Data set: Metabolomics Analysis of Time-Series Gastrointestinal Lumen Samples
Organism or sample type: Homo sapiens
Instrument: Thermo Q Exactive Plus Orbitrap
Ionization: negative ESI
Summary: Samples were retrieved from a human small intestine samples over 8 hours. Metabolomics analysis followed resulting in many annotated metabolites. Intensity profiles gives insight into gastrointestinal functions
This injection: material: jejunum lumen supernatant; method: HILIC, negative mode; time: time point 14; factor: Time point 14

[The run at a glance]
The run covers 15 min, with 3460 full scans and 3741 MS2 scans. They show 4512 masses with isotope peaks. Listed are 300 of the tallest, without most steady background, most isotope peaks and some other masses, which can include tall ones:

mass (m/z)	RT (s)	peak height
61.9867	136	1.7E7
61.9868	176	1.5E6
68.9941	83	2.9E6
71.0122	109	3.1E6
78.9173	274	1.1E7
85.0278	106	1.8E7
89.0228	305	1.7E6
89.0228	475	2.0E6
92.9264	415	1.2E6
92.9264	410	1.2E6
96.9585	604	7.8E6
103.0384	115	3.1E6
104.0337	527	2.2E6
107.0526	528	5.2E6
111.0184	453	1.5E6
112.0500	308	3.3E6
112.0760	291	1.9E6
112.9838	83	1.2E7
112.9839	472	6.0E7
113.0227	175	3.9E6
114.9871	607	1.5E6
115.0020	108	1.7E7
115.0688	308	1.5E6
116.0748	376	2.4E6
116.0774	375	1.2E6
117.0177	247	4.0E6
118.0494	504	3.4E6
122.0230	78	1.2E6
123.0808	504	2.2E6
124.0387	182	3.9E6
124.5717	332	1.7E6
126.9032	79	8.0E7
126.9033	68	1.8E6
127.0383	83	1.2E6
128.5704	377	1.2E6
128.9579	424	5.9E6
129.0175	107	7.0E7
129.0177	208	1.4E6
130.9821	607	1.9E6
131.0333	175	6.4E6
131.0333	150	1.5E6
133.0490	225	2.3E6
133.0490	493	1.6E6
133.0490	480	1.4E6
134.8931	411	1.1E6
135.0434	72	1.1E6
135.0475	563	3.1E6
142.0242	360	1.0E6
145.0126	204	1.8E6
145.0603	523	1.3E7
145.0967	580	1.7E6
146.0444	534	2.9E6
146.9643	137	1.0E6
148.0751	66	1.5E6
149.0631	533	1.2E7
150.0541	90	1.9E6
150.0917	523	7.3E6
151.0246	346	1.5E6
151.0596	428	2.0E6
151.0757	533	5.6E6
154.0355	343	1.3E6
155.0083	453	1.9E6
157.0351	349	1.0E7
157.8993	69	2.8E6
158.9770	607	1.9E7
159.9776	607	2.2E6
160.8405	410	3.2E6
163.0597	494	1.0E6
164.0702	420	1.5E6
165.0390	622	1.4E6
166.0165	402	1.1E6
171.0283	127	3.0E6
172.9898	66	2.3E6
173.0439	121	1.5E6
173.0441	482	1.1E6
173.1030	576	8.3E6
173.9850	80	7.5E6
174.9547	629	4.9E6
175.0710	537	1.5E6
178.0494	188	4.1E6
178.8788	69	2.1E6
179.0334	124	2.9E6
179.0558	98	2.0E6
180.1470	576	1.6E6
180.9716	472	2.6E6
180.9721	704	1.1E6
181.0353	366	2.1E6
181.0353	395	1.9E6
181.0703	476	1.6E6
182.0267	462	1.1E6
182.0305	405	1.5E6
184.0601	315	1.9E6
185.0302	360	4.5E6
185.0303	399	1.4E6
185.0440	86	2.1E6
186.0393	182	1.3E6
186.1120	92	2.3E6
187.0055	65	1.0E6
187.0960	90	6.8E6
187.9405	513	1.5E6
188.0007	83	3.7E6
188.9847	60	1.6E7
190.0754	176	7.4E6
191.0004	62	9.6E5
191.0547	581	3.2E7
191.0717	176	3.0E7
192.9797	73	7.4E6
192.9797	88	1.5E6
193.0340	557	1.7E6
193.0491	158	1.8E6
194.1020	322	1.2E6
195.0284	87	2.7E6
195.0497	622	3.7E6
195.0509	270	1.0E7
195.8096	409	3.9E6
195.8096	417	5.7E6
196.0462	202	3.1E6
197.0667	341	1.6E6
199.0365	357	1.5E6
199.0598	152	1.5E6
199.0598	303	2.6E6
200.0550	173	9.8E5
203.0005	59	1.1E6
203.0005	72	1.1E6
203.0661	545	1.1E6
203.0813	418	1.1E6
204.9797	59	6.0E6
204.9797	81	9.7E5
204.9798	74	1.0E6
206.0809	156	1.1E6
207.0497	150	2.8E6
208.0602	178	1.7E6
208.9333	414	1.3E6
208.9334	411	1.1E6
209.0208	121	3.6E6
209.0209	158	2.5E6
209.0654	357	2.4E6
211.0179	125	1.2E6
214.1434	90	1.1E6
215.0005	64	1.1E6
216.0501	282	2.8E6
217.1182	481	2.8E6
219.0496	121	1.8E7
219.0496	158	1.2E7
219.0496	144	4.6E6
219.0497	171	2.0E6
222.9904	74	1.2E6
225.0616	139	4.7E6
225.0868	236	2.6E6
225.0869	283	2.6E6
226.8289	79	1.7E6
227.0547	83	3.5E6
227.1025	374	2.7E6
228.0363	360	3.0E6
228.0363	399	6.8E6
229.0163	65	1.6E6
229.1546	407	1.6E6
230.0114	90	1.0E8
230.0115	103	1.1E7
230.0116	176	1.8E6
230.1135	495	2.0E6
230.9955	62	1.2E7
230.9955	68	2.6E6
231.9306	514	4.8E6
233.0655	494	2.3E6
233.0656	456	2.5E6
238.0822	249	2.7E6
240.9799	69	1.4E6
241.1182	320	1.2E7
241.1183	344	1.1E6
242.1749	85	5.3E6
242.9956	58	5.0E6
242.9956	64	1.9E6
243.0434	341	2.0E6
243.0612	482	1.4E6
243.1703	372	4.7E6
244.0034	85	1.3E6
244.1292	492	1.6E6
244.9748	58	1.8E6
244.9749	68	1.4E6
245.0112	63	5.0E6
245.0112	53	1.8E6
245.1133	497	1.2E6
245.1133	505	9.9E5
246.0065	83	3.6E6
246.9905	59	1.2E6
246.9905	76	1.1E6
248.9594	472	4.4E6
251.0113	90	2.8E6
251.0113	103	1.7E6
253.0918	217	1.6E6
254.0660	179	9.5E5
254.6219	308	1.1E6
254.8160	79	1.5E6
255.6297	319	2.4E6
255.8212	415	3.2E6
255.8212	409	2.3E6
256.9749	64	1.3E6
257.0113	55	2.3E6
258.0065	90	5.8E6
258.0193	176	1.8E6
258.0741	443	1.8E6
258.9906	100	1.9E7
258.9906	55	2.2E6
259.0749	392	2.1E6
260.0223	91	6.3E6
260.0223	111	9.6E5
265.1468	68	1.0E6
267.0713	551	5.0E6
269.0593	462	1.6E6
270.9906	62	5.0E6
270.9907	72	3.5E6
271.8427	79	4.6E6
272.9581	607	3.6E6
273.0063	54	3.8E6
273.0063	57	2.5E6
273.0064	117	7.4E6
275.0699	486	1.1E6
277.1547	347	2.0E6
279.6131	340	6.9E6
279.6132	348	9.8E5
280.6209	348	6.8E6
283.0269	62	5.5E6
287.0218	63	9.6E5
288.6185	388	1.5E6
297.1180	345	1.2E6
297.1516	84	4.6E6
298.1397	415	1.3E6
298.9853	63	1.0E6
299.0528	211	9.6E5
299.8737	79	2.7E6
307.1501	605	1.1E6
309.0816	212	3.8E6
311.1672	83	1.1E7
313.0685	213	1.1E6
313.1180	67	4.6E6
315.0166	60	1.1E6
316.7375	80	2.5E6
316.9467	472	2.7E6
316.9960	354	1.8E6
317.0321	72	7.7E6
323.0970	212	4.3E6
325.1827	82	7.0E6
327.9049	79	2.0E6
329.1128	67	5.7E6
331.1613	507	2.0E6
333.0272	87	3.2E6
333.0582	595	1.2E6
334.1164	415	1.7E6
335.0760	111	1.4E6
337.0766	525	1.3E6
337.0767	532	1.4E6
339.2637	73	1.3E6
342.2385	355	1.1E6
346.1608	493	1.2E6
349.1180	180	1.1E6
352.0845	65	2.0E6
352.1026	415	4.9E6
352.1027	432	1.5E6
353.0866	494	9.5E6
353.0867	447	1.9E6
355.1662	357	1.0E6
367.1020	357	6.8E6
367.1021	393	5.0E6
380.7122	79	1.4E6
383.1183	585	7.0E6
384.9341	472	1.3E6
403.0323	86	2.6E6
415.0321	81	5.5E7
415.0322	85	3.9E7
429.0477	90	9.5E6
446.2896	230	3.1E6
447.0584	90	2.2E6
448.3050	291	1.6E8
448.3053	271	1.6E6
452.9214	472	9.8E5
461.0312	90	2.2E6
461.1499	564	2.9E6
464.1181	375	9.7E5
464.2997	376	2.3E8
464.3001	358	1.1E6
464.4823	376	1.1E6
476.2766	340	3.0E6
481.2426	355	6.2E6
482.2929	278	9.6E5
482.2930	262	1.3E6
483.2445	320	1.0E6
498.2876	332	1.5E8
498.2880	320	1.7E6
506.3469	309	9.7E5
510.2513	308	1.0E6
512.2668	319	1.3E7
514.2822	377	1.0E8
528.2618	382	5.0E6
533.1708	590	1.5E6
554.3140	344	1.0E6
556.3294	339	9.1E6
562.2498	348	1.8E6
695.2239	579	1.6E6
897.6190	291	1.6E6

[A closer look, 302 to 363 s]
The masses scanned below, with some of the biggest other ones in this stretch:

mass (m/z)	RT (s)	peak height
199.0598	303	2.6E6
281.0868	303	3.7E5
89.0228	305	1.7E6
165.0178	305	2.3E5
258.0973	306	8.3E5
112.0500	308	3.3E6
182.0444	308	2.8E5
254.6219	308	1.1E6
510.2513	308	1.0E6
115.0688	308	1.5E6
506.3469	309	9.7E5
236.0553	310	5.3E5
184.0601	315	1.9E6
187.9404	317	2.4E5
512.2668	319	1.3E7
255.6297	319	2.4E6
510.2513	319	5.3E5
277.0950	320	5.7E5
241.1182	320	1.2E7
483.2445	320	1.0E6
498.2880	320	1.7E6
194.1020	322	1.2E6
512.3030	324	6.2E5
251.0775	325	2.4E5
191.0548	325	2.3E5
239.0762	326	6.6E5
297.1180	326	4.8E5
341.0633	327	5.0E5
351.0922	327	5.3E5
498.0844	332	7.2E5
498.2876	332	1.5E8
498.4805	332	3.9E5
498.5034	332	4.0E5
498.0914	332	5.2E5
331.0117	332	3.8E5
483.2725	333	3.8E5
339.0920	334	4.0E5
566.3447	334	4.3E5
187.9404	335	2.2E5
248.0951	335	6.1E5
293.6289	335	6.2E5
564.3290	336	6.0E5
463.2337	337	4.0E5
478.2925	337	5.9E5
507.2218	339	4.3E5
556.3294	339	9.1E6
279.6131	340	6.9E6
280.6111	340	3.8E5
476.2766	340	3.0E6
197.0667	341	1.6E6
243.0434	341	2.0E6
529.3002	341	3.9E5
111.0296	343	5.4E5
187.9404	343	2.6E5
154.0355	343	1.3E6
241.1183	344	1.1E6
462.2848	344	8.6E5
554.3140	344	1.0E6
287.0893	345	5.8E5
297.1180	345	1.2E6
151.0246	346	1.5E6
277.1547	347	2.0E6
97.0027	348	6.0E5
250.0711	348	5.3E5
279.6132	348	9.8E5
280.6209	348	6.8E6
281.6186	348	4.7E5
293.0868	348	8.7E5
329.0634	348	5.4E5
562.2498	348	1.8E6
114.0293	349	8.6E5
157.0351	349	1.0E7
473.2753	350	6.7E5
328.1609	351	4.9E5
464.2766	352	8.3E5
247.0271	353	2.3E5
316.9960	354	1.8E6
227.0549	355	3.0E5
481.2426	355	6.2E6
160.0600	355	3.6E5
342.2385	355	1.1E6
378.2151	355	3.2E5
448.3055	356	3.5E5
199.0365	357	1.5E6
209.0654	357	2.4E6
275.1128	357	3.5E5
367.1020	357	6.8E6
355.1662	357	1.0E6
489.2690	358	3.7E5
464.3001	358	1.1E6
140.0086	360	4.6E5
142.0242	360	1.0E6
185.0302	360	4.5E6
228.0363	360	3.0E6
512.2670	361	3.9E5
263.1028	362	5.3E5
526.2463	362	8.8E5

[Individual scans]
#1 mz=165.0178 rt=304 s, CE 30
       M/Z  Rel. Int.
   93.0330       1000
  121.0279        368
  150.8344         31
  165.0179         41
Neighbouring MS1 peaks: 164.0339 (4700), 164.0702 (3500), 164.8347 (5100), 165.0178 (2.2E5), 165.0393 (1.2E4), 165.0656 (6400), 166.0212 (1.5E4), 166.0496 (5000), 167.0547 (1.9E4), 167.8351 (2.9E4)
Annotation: C8H5O4-; most likely C8H6O4 as [M-H]-. No structure assigned.
Peaks:
165.0179: C8H5O4- (precursor)
121.0279: C7H5O2- (CO2 lost)
93.0330: C6H5O- (C2O3 lost)

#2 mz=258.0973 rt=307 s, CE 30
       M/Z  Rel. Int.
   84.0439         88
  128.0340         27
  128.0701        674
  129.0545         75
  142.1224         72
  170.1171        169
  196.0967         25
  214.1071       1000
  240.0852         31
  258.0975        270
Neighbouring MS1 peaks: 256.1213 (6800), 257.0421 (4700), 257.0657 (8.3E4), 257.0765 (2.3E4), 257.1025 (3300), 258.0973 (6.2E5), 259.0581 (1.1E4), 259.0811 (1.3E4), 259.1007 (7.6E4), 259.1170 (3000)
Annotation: Best ion formula, uncertain: C11H16NO6-.
Peaks:
258.0975: C11H16NO6- (precursor)
214.1071: C10H16NO4- (CO2 lost)
170.1171: C9H16NO2- (C2O4 lost)
142.1224: C8H16NO- (C3O5 lost)
129.0545: C6H9O3- (C5H7NO3 lost)
128.0701: C6H10NO2- (C5H6O4 lost)
84.0439: C4H6NO- (C7H10O5 lost)
Candidates for C11H17NO6 [M-H]-, with the chance of each:
5% 2-(oxane-2-carbonylamino)pentanedioic acid, O=C(O)CCC(NC(=O)C1CCCCO1)C(=O)O
4% O=C(O)CCC(C(=O)O)N1CCCCC1C(=O)O (in silico)
4% 2-[(2-methyloxolane-2-carbonyl)amino]pentanedioic acid, CC1(C(=O)NC(CCC(=O)O)C(=O)O)CCCO1
87% none of these

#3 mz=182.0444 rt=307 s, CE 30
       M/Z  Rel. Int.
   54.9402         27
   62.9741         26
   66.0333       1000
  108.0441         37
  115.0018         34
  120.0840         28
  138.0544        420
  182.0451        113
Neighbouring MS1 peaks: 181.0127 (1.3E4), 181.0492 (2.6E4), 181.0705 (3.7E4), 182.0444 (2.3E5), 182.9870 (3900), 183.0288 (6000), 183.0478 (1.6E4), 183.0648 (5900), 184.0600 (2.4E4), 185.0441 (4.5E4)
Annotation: Mass differences fit CO2 to 138.0544. Tentative formulas, best first: C8H8NO4-, score 0.89. Top candidate: [M-H]- of C8H9NO4. Under C8H8NO4-: assigned product ions: 138.0544 C7H8NO2-, 66.0333 C4H4N-. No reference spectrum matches.

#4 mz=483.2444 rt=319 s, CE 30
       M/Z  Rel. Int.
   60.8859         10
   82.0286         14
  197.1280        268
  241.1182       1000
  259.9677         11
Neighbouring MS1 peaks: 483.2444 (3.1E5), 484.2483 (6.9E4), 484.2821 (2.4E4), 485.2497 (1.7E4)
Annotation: Best ion formula, uncertain: C22H35N4O8-.
Peaks:
241.1182: C11H17N2O4-
197.1280: C10H17N2O2-

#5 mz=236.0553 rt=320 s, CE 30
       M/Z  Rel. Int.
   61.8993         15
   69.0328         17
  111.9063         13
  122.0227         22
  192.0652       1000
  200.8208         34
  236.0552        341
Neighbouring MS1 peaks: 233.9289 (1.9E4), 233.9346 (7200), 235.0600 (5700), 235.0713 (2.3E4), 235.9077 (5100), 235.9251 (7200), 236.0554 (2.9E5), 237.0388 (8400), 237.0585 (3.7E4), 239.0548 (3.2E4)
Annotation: C11H10NO5-; most likely C11H11NO5 as [M-H]-. No structure assigned.
Peaks:
236.0552: C11H10NO5- (precursor)
192.0652: C10H10NO3- (CO2 lost)

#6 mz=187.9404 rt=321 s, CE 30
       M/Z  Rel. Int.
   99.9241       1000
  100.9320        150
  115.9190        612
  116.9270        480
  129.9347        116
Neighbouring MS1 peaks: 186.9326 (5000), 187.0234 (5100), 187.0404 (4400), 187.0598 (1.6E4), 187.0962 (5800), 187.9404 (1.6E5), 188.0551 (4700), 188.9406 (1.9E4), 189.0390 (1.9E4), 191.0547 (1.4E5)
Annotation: Likely inorganic or metal-containing ion.

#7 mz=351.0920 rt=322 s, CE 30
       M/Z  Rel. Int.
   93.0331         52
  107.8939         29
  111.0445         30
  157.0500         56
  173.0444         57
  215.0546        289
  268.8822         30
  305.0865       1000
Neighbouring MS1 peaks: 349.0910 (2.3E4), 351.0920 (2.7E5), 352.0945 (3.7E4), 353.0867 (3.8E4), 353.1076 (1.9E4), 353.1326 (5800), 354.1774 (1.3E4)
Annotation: Best ion formula, uncertain: C13H19O11-.
Peaks:
305.0865: C12H17O9- (CH2O2 lost)
215.0546: C9H11O6- (C4H8O5 lost)
173.0444: C7H9O5- (C6H10O6 lost)
157.0500: C7H9O4- (C6H10O7 lost)
93.0331: C6H5O-

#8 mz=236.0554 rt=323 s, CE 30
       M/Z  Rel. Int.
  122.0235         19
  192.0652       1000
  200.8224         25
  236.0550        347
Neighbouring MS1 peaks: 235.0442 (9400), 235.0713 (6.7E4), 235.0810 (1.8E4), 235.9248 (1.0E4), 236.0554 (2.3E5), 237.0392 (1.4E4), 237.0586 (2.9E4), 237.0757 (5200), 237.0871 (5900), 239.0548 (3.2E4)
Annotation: C11H10NO5-; most likely C11H11NO5 as [M-H]-. No structure assigned.
Peaks:
236.0550: C11H10NO5- (precursor)
192.0652: C10H10NO3- (CO2 lost)

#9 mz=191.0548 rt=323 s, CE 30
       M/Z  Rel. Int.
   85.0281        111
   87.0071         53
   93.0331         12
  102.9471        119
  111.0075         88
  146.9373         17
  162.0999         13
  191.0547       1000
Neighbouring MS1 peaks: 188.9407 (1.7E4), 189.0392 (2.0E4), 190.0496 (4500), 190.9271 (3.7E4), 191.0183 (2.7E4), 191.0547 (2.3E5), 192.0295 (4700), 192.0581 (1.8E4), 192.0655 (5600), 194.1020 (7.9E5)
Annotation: Composition C7H11O6-; not identified further. Class: Organooxygen compounds.
Peaks:
191.0547: C7H11O6- (precursor)
111.0075: C5H3O3-
93.0331: C6H5O-
87.0071: C3H3O3- (C4H8O3 lost)
85.0281: C4H5O2- (C3H6O4 lost)

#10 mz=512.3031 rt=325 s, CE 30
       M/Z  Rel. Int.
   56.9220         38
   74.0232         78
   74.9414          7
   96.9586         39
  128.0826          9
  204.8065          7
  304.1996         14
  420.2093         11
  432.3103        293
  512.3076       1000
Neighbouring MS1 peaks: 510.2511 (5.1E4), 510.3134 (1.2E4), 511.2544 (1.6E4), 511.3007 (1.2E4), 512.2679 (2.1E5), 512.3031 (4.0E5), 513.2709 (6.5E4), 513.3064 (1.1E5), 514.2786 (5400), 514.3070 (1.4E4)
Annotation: Tentative formulas, best first: C27H46NO6S-, score 0.65. Top candidate: [M-H]- of C27H47NO6S. Under C27H46NO6S-: peaks explained: 96.9586 HO4S-, 74.0232 C2H4NO2-. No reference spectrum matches.

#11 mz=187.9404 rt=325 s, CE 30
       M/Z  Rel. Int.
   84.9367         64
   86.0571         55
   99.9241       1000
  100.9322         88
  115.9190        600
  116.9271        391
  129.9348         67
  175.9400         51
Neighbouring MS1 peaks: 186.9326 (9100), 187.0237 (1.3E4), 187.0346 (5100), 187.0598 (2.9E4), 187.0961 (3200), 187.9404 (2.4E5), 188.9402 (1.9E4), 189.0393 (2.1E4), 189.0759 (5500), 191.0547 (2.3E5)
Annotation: Likely inorganic or metal-containing ion.

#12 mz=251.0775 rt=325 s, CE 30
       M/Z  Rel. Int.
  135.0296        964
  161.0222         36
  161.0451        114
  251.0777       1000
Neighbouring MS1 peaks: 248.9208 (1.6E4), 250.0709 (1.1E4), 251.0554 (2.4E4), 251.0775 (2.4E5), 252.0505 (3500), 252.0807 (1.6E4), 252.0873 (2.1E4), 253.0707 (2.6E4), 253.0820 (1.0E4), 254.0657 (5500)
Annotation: C10H11N4O4-; most likely C10H12N4O4 as [M-H]-. No structure assigned.
Peaks:
251.0777: C10H11N4O4- (precursor)
161.0451: C7H5N4O- (C3H6O3 lost)
135.0296: C5H3N4O- (C5H8O3 lost)
Candidates for C10H12N4O4 [M-H]-, with the chance of each:
21% Deoxyinosine, O=c1[nH]cnc2c1ncn2C1CC(O)C(CO)O1
4% 1-[4-hydroxy-5-(hydroxymethyl)oxolan-2-yl]-7H-purin-6-one, O=c1c2[nH]cnc2ncn1C1CC(O)C(CO)O1
75% none of these

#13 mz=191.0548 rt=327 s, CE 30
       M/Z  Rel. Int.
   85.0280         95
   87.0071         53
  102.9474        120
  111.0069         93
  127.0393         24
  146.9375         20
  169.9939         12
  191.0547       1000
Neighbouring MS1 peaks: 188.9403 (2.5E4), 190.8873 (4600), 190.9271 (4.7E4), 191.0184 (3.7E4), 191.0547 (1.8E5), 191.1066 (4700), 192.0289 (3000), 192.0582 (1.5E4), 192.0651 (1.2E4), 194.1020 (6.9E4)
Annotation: Composition C7H11O6-; not identified further. Class: Organooxygen compounds.
Peaks:
191.0547: C7H11O6- (precursor)
127.0393: C6H7O3- (CH2O2 + H2O lost)
111.0069: C5H3O3-
87.0071: C3H3O3- (C4H8O3 lost)
85.0280: C4H5O2- (C3H6O4 lost)

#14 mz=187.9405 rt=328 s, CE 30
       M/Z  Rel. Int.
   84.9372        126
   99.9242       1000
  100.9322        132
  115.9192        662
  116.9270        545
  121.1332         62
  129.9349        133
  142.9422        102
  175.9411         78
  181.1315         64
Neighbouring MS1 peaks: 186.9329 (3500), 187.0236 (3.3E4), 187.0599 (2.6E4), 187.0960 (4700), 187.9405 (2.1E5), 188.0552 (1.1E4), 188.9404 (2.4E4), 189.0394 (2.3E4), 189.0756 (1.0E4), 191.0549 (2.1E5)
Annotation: Likely inorganic or metal-containing ion.

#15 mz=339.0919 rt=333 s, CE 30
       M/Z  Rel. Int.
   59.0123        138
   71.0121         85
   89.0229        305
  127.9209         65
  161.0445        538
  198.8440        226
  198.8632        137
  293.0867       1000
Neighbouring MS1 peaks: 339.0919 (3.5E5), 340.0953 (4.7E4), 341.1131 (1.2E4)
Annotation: Best ion formula, uncertain: C12H19O11-.
Peaks:
293.0867: C11H17O9- (CH2O2 lost)
161.0445: C6H9O5- (C6H10O6 lost)
89.0229: C3H5O3-
71.0121: C3H3O2-
59.0123: C2H3O2-

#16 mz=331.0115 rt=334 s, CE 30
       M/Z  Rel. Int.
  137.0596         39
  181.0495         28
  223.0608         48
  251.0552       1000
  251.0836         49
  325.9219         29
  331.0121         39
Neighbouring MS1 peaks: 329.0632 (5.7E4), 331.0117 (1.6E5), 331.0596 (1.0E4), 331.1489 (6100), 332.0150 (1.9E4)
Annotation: Tentative formulas, best first: C12H11O9S-, score 0.26. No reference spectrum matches.

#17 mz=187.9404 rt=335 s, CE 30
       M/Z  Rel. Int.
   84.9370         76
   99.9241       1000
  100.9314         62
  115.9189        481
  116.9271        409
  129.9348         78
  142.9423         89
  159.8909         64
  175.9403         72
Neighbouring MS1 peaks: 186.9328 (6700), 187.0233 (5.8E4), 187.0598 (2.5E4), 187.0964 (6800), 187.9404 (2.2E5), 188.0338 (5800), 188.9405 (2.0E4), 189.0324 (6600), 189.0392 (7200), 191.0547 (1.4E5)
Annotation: Likely inorganic or metal-containing ion.

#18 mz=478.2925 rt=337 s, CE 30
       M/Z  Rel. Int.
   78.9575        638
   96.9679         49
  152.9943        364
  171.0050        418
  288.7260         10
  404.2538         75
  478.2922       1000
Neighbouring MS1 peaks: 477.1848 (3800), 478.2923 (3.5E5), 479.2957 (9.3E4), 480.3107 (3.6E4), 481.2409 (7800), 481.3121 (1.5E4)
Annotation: Composition C23H45NO7P-; not identified further. Class: Glycerophospholipids.
Peaks:
478.2922: C23H45NO7P- (precursor)
404.2538: C20H39NO5P- (C3H6O2 lost)
171.0050: C3H8O6P-
152.9943: C3H6O5P-
96.9679: H2O4P-
78.9575: O3P-

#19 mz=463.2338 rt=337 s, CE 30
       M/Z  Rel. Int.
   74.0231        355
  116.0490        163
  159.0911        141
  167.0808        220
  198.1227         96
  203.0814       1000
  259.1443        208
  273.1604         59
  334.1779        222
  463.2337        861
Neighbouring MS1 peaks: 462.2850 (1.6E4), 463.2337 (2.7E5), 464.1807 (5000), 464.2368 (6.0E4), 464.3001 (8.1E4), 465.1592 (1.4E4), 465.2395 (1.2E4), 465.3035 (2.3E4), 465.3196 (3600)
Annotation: Composition C26H31N4O4-; not identified further.
Peaks:
463.2337: C26H31N4O4- (precursor)
334.1779: C22H24NO2- (C4H7N3O2 lost)
273.1604: C21H21- (C5H10N4O4 lost)
259.1443: C15H19N2O2-
203.0814: C11H11N2O2-
198.1227: C9H16N3O2-
167.0808: C8H11N2O2-
159.0911: C10H11N2-
116.0490: C8H6N-
74.0231: C2H4NO2-

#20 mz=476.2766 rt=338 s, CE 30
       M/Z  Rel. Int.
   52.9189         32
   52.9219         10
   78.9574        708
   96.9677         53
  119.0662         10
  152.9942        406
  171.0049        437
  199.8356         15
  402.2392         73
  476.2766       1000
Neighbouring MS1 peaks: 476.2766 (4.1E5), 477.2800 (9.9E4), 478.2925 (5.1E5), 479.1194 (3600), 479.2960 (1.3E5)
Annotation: Composition C23H43NO7P-; not identified further. Class: Glycerophospholipids.
Peaks:
476.2766: C23H43NO7P- (precursor)
402.2392: C20H37NO5P- (C3H6O2 lost)
171.0049: C3H8O6P-
152.9942: C3H6O5P-
96.9677: H2O4P-
78.9574: O3P-

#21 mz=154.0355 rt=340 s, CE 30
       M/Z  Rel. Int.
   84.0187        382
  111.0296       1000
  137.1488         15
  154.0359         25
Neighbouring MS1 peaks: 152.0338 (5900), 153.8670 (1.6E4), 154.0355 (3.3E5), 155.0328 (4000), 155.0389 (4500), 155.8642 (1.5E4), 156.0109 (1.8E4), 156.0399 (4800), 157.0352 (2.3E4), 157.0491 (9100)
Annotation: C4H4N5O2-; most likely C4H5N5O2 as [M-H]-. No structure assigned. This scan alone may not settle the call.
Candidates for C4H5N5O2 [M-H]-, with the chance of each:
12% 2,4-diamino-5-nitroso-1H-pyrimidin-6-one, Nc1nc(N)c(N=O)c(=O)[nH]1
88% none of these

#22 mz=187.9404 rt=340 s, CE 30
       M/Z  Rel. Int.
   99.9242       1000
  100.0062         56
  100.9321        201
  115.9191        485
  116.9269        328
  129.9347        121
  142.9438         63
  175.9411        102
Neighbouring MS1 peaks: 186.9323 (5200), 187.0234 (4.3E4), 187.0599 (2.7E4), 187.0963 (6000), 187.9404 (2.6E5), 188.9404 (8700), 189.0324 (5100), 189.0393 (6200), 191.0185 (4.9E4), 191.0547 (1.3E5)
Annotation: Likely inorganic or metal-containing ion.

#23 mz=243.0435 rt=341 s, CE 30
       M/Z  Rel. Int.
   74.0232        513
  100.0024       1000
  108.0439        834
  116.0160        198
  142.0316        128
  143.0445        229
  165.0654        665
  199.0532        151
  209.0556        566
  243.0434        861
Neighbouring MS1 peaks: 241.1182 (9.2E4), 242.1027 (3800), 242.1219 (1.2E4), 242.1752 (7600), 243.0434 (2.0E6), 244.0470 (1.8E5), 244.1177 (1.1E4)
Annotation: C9H11N2O4S-; most likely C9H12N2O4S as [M-H]-. No structure assigned. Class: Carboxylic acids and derivatives.
Peaks:
243.0434: C9H11N2O4S- (precursor)
209.0556: C9H9N2O4- (H2S lost)
199.0532: C8H11N2O2S- (CO2 lost)
165.0654: C8H9N2O2- (CH2O2S lost)
143.0445: C5H7N2O3- (C4H4OS lost)
142.0316: C6H8NOS- (C3H3NO3 lost)
116.0160: C4H6NOS- (C5H5NO3 lost)
108.0439: C6H6NO- (C3H5NO3S lost)
100.0024: C3H2NO3- (C6H9NOS lost)
74.0232: C2H4NO2- (C7H7NO2S lost)
Candidates for C9H12N2O4S [M-H]-, with the chance of each:
20% O=C(O)CNC(=O)C1CSC2CCC(=O)N21 (in silico)
80% none of these

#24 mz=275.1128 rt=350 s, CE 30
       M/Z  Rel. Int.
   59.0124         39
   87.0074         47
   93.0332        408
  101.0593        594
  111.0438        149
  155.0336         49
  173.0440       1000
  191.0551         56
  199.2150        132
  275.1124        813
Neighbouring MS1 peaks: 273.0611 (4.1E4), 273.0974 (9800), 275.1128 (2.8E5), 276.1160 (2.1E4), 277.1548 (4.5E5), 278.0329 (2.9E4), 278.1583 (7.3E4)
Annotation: Composition C12H19O7-; not identified further. Class: Organooxygen compounds.
Peaks:
275.1124: C12H19O7- (precursor)
191.0551: C7H11O6- (C5H8O lost)
173.0440: C7H9O5- (C5H10O2 lost)
155.0336: C7H7O4- (C5H12O3 lost)
111.0438: C6H7O2- (C6H12O5 lost)
101.0593: C5H9O2- (C7H10O5 lost)
93.0332: C6H5O- (C6H14O6 lost)
87.0074: C3H3O3- (C9H16O4 lost)

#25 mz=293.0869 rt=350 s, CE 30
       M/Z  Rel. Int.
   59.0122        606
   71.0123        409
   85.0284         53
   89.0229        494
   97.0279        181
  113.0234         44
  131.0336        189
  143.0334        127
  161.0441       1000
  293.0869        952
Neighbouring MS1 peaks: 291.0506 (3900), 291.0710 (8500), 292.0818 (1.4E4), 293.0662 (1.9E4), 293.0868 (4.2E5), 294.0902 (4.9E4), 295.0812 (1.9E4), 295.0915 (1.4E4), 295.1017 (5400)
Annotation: C11H17O9-; most likely C11H18O9 as [M-H]-. No structure assigned.
Peaks:
293.0869: C11H17O9- (precursor)
161.0441: C6H9O5- (C5H8O4 lost)
143.0334: C6H7O4- (C5H10O5 lost)
131.0336: C5H7O4- (C6H10O5 lost)
113.0234: C5H5O3- (C6H12O6 lost)
97.0279: C5H5O2- (C6H12O7 lost)
89.0229: C3H5O3-
85.0284: C4H5O2-
71.0123: C3H3O2-
59.0122: C2H3O2-

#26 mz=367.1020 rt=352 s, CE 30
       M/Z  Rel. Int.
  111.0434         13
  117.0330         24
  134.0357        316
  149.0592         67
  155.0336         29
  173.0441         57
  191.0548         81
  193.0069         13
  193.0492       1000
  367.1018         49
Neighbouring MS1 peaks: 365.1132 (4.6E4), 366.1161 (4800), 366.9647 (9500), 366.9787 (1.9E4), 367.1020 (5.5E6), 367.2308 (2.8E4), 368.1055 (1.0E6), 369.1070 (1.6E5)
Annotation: [M-H]- of 3-O-Feruloylquinic acid (C17H20O9); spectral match. COc1cc(C=CC(=O)OC2CC(O)(C(=O)O)CC(O)C2O)ccc1O A positional isomer or stereoisomer could give the same spectrum. Belongs to Organooxygen compounds.
Peaks:
367.1018: C17H19O9- (precursor)
193.0492: C10H9O4- (piece *OC(=O)C=Cc1ccc(O)c(OC)c1)
191.0548: C7H11O6- quinate
173.0441: C7H9O5- (piece *C1CC(O)(C(=O)O)CC(O)C1O)
155.0336: C7H7O4-
149.0592: C9H9O2- (piece *C=Cc1ccc(O)c(OC)c1)
134.0357: C8H6O2-•
117.0330: C8H5O-

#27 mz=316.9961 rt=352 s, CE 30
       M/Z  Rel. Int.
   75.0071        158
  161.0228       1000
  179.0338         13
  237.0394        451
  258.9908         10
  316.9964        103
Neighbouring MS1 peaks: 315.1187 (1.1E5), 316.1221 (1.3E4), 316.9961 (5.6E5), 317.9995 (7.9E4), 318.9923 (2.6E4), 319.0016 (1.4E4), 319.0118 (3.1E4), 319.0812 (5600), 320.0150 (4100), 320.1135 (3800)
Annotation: C11H9O9S-; most likely C11H10O9S as [M-H]-. No structure assigned.
Peaks:
316.9964: C11H9O9S- (precursor)
237.0394: C11H9O6- (SO3 lost)
161.0228: C9H5O3- (C2H4O6S lost)
75.0071: C2H3O3-
Candidates for C11H10O9S [M-H]-, with the chance of each:
6% O=C(O)COC(=O)C=Cc1ccc(O)c(OS(=O)(=O)O)c1 (in silico)
5% O=C(O)COC(=O)C=Cc1ccc(OS(=O)(=O)O)c(O)c1 (in silico)
89% none of these

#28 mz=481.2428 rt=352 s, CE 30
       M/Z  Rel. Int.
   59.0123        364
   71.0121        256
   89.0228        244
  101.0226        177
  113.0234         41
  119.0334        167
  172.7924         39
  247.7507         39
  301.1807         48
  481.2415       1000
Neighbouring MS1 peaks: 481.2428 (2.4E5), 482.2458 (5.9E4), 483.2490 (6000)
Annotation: C25H37O9-; most likely C25H38O9 as [M-H]-. No structure assigned.
Peaks:
481.2415: C25H37O9- (precursor)
119.0334: C4H7O4-
113.0234: C5H5O3-
101.0226: C4H5O3-
89.0228: C3H5O3-
71.0121: C3H3O2-
59.0123: C2H3O2-
Candidates for C25H38O9 [M-H]-, with the chance of each:
16% 2-Glucopyranosylatractyligenin, C=C1C2CCC3C4(C)CC(OC5OC(CO)C(O)C(O)C5O)CC(C(=O)O)C4CCC3(C2)C1O
11% Fraxinuacidoside, CC1=CC(C2=C(C)CCC(OC3OC(CO)C(O)C(O)C3O)C2(C)C)C(C=C(C)C(=O)O)OC1
73% none of these

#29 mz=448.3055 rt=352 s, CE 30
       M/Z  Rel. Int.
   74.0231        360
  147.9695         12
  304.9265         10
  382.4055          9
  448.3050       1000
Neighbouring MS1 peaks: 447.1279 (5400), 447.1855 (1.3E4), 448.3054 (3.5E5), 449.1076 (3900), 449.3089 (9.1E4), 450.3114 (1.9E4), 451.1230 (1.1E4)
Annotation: Composition C26H42NO5-; not identified further.
Peaks:
448.3050: C26H42NO5- (precursor)
74.0231: C2H4NO2-

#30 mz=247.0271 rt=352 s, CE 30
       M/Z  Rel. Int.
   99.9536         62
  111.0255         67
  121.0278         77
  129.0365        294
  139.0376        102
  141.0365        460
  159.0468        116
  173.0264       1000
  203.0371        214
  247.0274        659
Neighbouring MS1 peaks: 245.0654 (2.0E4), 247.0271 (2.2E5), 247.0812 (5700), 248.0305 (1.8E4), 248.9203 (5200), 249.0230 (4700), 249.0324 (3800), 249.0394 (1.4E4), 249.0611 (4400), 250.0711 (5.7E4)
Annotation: C9H11O6S- fits the precursor's mass; [M-H]- of C9H12O6S. Structure not assigned.
Peaks:
247.0274: C9H11O6S- (precursor)
203.0371: C8H11O4S- (CO2 lost)
173.0264: C7H9O3S- (C2H2O3 lost)
159.0468: C7H11O2S- (C2O4 lost)
141.0365: C7H9OS- (C2H2O5 lost)
139.0376: C7H7O3- (C2H4O3S lost)
129.0365: C6H9OS- (C3H2O5 lost)
121.0278: C7H5O2- (C2H6O4S lost)
111.0255: C6H7S- (C3H4O6 lost)

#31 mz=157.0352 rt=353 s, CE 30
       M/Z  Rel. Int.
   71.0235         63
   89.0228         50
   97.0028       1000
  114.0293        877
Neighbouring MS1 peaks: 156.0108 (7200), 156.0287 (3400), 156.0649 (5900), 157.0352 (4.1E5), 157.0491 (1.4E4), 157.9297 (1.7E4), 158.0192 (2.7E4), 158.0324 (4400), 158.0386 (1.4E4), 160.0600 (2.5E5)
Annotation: Composition C4H5N4O3-; not identified further. Class: Azoles.
Peaks:
114.0293: C3H4N3O2- (HNCO lost)
97.0028: C3HN2O2- (CH4N2O lost)
71.0235: C2H3N2O- (C2H2N2O2 lost)

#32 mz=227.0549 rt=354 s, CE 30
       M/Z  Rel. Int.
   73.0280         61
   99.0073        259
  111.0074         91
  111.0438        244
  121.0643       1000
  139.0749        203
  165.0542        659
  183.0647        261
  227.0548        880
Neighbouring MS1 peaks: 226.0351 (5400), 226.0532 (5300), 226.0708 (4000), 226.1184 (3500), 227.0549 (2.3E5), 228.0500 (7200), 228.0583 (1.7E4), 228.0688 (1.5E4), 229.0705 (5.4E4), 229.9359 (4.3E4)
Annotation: C10H11O6-; most likely C10H12O6 as [M-H]-. No structure assigned.
Peaks:
227.0548: C10H11O6- (precursor)
183.0647: C9H11O4- (CO2 lost)
165.0542: C9H9O3- (CH2O3 lost)
139.0749: C8H11O2- (C2O4 lost)
121.0643: C8H9O- (C2H2O5 lost)
111.0438: C6H7O2- (C4H4O4 lost)
111.0074: C5H3O3- (C5H8O3 lost)
99.0073: C4H3O3- (C6H8O3 lost)
73.0280: C3H5O2- (C7H6O4 lost)
Candidates for C10H12O6 [M-H]-, with the chance of each:
7% 2-[4-(carboxymethyl)-2,5-dioxocyclohexyl]acetic acid, O=C(O)CC1CC(=O)C(CC(=O)O)CC1=O
5% bicyclo[2.2.1]heptane-2,3,5-tricarboxylic acid, O=C(O)C1CC2CC1C(C(=O)O)C2C(=O)O
3% 2-[[5-(hydroxymethyl)furan-2-yl]methyl]butanedioic acid, O=C(O)CC(Cc1ccc(CO)o1)C(=O)O
85% none of these

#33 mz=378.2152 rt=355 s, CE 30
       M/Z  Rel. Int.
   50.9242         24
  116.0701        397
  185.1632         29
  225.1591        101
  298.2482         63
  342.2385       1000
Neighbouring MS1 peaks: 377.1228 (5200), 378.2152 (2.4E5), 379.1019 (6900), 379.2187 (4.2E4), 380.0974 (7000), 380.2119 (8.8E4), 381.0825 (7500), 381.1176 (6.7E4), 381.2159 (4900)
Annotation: C17H33ClN3O4-; most likely C17H33N3O4 as [M+Cl]-. No structure assigned.
Peaks:
342.2385: C17H32N3O4- (HCl lost)
298.2482: C16H32N3O2- (CHClO2 lost)
225.1591: C12H21N2O2- (C5H12ClNO2 lost)
116.0701: C5H10NO2-

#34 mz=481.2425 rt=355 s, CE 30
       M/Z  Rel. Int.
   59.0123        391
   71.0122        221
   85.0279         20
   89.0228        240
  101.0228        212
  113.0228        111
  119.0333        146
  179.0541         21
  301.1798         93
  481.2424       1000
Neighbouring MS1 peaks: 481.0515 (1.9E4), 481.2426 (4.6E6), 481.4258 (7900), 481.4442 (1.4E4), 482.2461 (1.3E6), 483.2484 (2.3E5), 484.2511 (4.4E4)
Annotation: C25H37O9-; most likely C25H38O9 as [M-H]-. No structure assigned.
Peaks:
481.2424: C25H37O9- (precursor)
301.1798: C19H25O3- (C6H12O6 lost)
179.0541: C6H11O6-
119.0333: C4H7O4-
113.0228: C5H5O3-
101.0228: C4H5O3-
89.0228: C3H5O3-
85.0279: C4H5O2-
71.0122: C3H3O2-
59.0123: C2H3O2-
Candidates for C25H38O9 [M-H]-, with the chance of each:
17% 2-Glucopyranosylatractyligenin, C=C1C2CCC3C4(C)CC(OC5OC(CO)C(O)C(O)C5O)CC(C(=O)O)C4CCC3(C2)C1O
11% Fraxinuacidoside, CC1=CC(C2=C(C)CCC(OC3OC(CO)C(O)C(O)C3O)C2(C)C)C(C=C(C)C(=O)O)OC1
72% none of these

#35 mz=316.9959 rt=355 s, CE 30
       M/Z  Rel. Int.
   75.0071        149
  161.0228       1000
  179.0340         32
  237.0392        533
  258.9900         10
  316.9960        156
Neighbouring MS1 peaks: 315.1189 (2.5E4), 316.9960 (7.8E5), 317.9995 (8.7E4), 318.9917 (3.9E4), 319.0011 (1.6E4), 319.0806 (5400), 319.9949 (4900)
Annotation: C11H9O9S-; most likely C11H10O9S as [M-H]-. No structure assigned.
Peaks:
316.9960: C11H9O9S- (precursor)
237.0392: C11H9O6- (SO3 lost)
161.0228: C9H5O3- (C2H4O6S lost)
75.0071: C2H3O3-
Candidates for C11H10O9S [M-H]-, with the chance of each:
6% O=C(O)COC(=O)C=Cc1ccc(O)c(OS(=O)(=O)O)c1 (in silico)
5% O=C(O)COC(=O)C=Cc1ccc(OS(=O)(=O)O)c(O)c1 (in silico)
89% none of these

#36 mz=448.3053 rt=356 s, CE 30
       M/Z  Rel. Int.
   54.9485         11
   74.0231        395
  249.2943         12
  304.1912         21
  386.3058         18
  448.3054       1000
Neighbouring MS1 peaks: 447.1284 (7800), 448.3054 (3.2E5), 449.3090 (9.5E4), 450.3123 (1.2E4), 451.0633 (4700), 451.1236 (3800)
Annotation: Composition C26H42NO5-; not identified further. Class: Steroids and steroid derivatives.
Peaks:
448.3054: C26H42NO5- (precursor)
74.0231: C2H4NO2-

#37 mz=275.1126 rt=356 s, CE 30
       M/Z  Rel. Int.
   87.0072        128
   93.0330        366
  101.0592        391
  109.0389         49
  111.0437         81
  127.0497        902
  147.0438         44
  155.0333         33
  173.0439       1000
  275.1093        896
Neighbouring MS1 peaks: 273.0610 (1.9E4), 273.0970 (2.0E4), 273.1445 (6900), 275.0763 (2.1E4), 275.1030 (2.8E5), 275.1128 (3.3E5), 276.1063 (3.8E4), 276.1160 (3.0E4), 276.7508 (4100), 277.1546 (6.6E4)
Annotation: Composition C12H19O7-; not identified further. Class: Organooxygen compounds.
Peaks:
275.1093: C12H19O7- (precursor)
173.0439: C7H9O5- (C5H10O2 lost)
147.0438: C9H7O2-
111.0437: C6H7O2- (C6H12O5 lost)
101.0592: C5H9O2- (C7H10O5 lost)
93.0330: C6H5O- (C6H14O6 lost)
87.0072: C3H3O3- (C9H16O4 lost)

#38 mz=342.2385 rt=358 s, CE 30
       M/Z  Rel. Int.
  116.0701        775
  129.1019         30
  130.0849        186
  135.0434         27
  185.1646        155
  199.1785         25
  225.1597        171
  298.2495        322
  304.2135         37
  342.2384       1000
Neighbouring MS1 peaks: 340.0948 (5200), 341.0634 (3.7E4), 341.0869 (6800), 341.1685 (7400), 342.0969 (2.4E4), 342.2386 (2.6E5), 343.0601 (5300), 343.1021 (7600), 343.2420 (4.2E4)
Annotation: Comes out with scan 33, and together they fit one molecule, C17H33N3O4, as [M+Cl]- there and [M-H]- here. So this ion is probably C17H32N3O4-.
Peaks:
342.2384: C17H32N3O4- (precursor)
225.1597: C12H21N2O2- (C5H11NO2 lost)
185.1646: C10H21N2O- (C7H11NO3 lost)
116.0701: C5H10NO2-

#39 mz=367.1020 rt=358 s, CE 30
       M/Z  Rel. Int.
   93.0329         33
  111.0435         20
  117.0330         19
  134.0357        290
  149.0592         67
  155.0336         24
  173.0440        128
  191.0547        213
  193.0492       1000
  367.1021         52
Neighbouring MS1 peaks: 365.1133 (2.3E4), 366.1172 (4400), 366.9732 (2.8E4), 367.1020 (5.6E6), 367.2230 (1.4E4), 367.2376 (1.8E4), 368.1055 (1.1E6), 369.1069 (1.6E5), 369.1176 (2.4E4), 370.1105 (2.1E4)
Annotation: 3-O-Feruloylquinic acid, C17H20O9, [M-H]-, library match (level 2). SMILES COc1cc(C=CC(=O)OC2CC(O)(C(=O)O)CC(O)C2O)ccc1O. (Organic oxygen compounds > Organooxygen compounds).
Peaks:
367.1021: C17H19O9- (precursor)
193.0492: C10H9O4- (piece *OC(=O)C=Cc1ccc(O)c(OC)c1)
191.0547: C7H11O6- quinate
173.0440: C7H9O5- (piece *C1CC(O)(C(=O)O)CC(O)C1O)
155.0336: C7H7O4-
149.0592: C9H9O2- (piece *C=Cc1ccc(O)c(OC)c1)
134.0357: C8H6O2-•
117.0330: C8H5O-

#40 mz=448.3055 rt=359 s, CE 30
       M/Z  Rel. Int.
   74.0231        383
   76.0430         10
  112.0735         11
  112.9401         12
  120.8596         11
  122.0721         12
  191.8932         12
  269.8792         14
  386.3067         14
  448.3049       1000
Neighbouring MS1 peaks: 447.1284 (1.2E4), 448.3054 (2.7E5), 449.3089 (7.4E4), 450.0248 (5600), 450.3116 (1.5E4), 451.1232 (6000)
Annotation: Composition C26H42NO5-; not identified further. Class: Steroids and steroid derivatives.
Peaks:
448.3049: C26H42NO5- (precursor)
74.0231: C2H4NO2-

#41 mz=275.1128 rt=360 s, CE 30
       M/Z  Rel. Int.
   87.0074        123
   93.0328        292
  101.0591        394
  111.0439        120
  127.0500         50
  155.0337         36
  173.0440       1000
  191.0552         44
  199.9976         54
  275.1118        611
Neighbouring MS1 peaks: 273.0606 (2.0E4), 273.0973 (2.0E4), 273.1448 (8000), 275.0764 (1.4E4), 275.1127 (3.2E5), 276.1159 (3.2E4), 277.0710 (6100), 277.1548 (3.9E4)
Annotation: Composition C12H19O7-; not identified further. Class: Organooxygen compounds.
Peaks:
275.1118: C12H19O7- (precursor)
191.0552: C7H11O6- (C5H8O lost)
173.0440: C7H9O5- (C5H10O2 lost)
111.0439: C6H7O2- (C6H12O5 lost)
101.0591: C5H9O2- (C7H10O5 lost)
93.0328: C6H5O- (C6H14O6 lost)
87.0074: C3H3O3- (C9H16O4 lost)

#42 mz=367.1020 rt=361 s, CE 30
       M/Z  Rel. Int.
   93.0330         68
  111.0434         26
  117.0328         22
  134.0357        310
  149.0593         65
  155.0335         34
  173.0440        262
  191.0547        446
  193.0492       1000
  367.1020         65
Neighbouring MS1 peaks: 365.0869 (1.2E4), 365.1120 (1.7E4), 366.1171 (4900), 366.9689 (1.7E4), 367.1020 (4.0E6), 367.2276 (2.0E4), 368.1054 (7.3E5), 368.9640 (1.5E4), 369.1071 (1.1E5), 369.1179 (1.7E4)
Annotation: Putatively 3-O-Feruloylquinic acid (C17H20O9, [M-H]-): COc1cc(C=CC(=O)OC2CC(O)(C(=O)O)CC(O)C2O)ccc1O. (Organooxygen compounds).
Peaks:
367.1020: C17H19O9- (precursor)
193.0492: C10H9O4- (piece *OC(=O)C=Cc1ccc(O)c(OC)c1)
191.0547: C7H11O6- quinate
173.0440: C7H9O5- (piece *C1CC(O)(C(=O)O)CC(O)C1O)
155.0335: C7H7O4-
149.0593: C9H9O2- (piece *C=Cc1ccc(O)c(OC)c1)
134.0357: C8H6O2-•
117.0328: C8H5O-
111.0434: C6H7O2-
93.0330: C6H5O-

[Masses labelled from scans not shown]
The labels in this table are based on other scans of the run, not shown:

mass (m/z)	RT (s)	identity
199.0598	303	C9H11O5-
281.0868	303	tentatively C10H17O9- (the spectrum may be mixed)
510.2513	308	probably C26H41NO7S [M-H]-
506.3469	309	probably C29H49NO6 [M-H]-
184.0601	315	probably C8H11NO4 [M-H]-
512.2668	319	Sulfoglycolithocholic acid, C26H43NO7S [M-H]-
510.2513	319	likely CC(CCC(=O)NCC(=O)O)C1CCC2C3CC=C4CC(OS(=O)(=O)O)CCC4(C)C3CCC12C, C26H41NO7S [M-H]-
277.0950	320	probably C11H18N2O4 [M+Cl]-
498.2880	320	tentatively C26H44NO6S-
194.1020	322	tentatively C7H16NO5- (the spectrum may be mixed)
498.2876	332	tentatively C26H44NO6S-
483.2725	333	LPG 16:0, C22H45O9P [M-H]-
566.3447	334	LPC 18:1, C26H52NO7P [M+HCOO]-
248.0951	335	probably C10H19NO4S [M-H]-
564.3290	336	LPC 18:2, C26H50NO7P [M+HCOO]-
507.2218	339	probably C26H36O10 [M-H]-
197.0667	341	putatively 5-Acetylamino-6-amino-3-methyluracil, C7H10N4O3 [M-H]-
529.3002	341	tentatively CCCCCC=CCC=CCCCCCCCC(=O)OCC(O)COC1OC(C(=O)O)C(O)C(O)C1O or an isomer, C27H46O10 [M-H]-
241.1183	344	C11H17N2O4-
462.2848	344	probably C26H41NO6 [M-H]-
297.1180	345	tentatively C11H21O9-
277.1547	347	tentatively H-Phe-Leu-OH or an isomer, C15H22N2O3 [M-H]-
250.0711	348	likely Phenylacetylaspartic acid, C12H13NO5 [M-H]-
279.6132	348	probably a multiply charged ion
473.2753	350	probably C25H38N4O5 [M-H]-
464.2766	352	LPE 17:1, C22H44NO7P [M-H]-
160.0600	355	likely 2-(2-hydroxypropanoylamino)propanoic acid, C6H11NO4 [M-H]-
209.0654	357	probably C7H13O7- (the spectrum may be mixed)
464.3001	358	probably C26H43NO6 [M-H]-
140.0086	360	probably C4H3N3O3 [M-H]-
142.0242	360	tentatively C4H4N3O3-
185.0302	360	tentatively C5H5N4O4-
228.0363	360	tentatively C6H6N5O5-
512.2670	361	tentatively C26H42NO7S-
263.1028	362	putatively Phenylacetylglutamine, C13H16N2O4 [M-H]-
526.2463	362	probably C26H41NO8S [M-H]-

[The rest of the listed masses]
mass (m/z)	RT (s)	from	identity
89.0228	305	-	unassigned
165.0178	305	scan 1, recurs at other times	probably C8H6O4 [M-H]- (perhaps background, or a peak's tail)
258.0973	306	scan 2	tentatively C11H16NO6-
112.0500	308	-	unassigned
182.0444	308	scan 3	unassigned
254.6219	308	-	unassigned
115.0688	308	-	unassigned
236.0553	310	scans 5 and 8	probably C11H11NO5 [M-H]-
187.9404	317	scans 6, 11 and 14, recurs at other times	probably an inorganic or metal-containing ion (perhaps background, or a peak's tail)
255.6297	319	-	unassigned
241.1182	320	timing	probably [M-H]- of the molecule that gives 277.0950 (C11H18N2O4)
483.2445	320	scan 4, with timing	probably [2M-H]- of the molecule that gives 277.0950 (C11H18N2O4)
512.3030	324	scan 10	unassigned
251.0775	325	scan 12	probably C10H12N4O4 [M-H]-
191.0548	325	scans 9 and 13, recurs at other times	C7H11O6- (perhaps background, or a peak's tail)
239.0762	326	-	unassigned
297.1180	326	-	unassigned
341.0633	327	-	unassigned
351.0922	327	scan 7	tentatively C13H19O11-
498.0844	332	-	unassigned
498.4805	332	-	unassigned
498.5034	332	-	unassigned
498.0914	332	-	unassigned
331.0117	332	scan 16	unassigned
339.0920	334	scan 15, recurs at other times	tentatively C12H19O11- (perhaps background, or a peak's tail)
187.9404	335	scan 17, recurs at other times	probably an inorganic or metal-containing ion (perhaps background, or a peak's tail)
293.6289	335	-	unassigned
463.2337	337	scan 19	C26H31N4O4-
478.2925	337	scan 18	C23H45NO7P-
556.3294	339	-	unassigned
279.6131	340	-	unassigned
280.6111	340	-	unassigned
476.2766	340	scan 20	C23H43NO7P-
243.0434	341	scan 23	probably C9H12N2O4S [M-H]-
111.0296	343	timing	probably an in-source fragment of the molecule that gives 154.0355 (C4H5N5O2)
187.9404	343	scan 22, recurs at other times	probably an inorganic or metal-containing ion (perhaps background, or a peak's tail)
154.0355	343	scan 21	probably C4H5N5O2 [M-H]-
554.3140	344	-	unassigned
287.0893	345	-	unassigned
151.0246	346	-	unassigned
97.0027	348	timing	probably an in-source fragment of the molecule that gives 157.0351 (C4H5N4O3-)
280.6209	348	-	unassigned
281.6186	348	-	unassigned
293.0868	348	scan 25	probably C11H18O9 [M-H]-
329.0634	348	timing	probably [M+Cl]- of the molecule that gives 293.0868 (C11H18O9)
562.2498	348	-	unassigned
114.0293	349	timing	probably an in-source fragment of the molecule that gives 157.0351 (C4H5N4O3-)
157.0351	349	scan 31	C4H5N4O3-
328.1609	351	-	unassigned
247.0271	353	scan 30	probably C9H12O6S [M-H]-
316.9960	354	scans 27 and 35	probably C11H10O9S [M-H]-
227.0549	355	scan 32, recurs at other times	probably C10H12O6 [M-H]- (perhaps background, or a peak's tail)
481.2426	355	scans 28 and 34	probably C25H38O9 [M-H]-
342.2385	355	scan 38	probably C17H33N3O4 [M-H]-
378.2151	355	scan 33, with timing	probably [M+Cl]- of the molecule that gives 342.2385 (C17H33N3O4)
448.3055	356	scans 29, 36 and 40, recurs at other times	C26H42NO5- (perhaps background, or a peak's tail)
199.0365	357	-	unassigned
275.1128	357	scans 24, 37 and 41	C12H19O7-
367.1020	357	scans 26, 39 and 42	putatively 3-O-Feruloylquinic acid, C17H20O9 [M-H]-
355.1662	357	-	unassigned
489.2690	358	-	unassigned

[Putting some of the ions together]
- At 320 s, 3 masses probably come from one molecule, C11H18N2O4: 277.0950 [M+Cl]-, 241.1182 [M-H]- and 483.2445 [2M-H]-.
- At 343 s, 2 masses probably come from one molecule, C4H5N5O2: 154.0355 [M-H]- and 111.0296 fragment.
- At 348 s, 2 masses probably come from one molecule, C11H18O9: 293.0868 [M-H]- and 329.0634 [M+Cl]-.
- At 355 s, 2 masses probably come from one molecule, C17H33N3O4: 342.2385 [M-H]- and 378.2151 [M+Cl]-.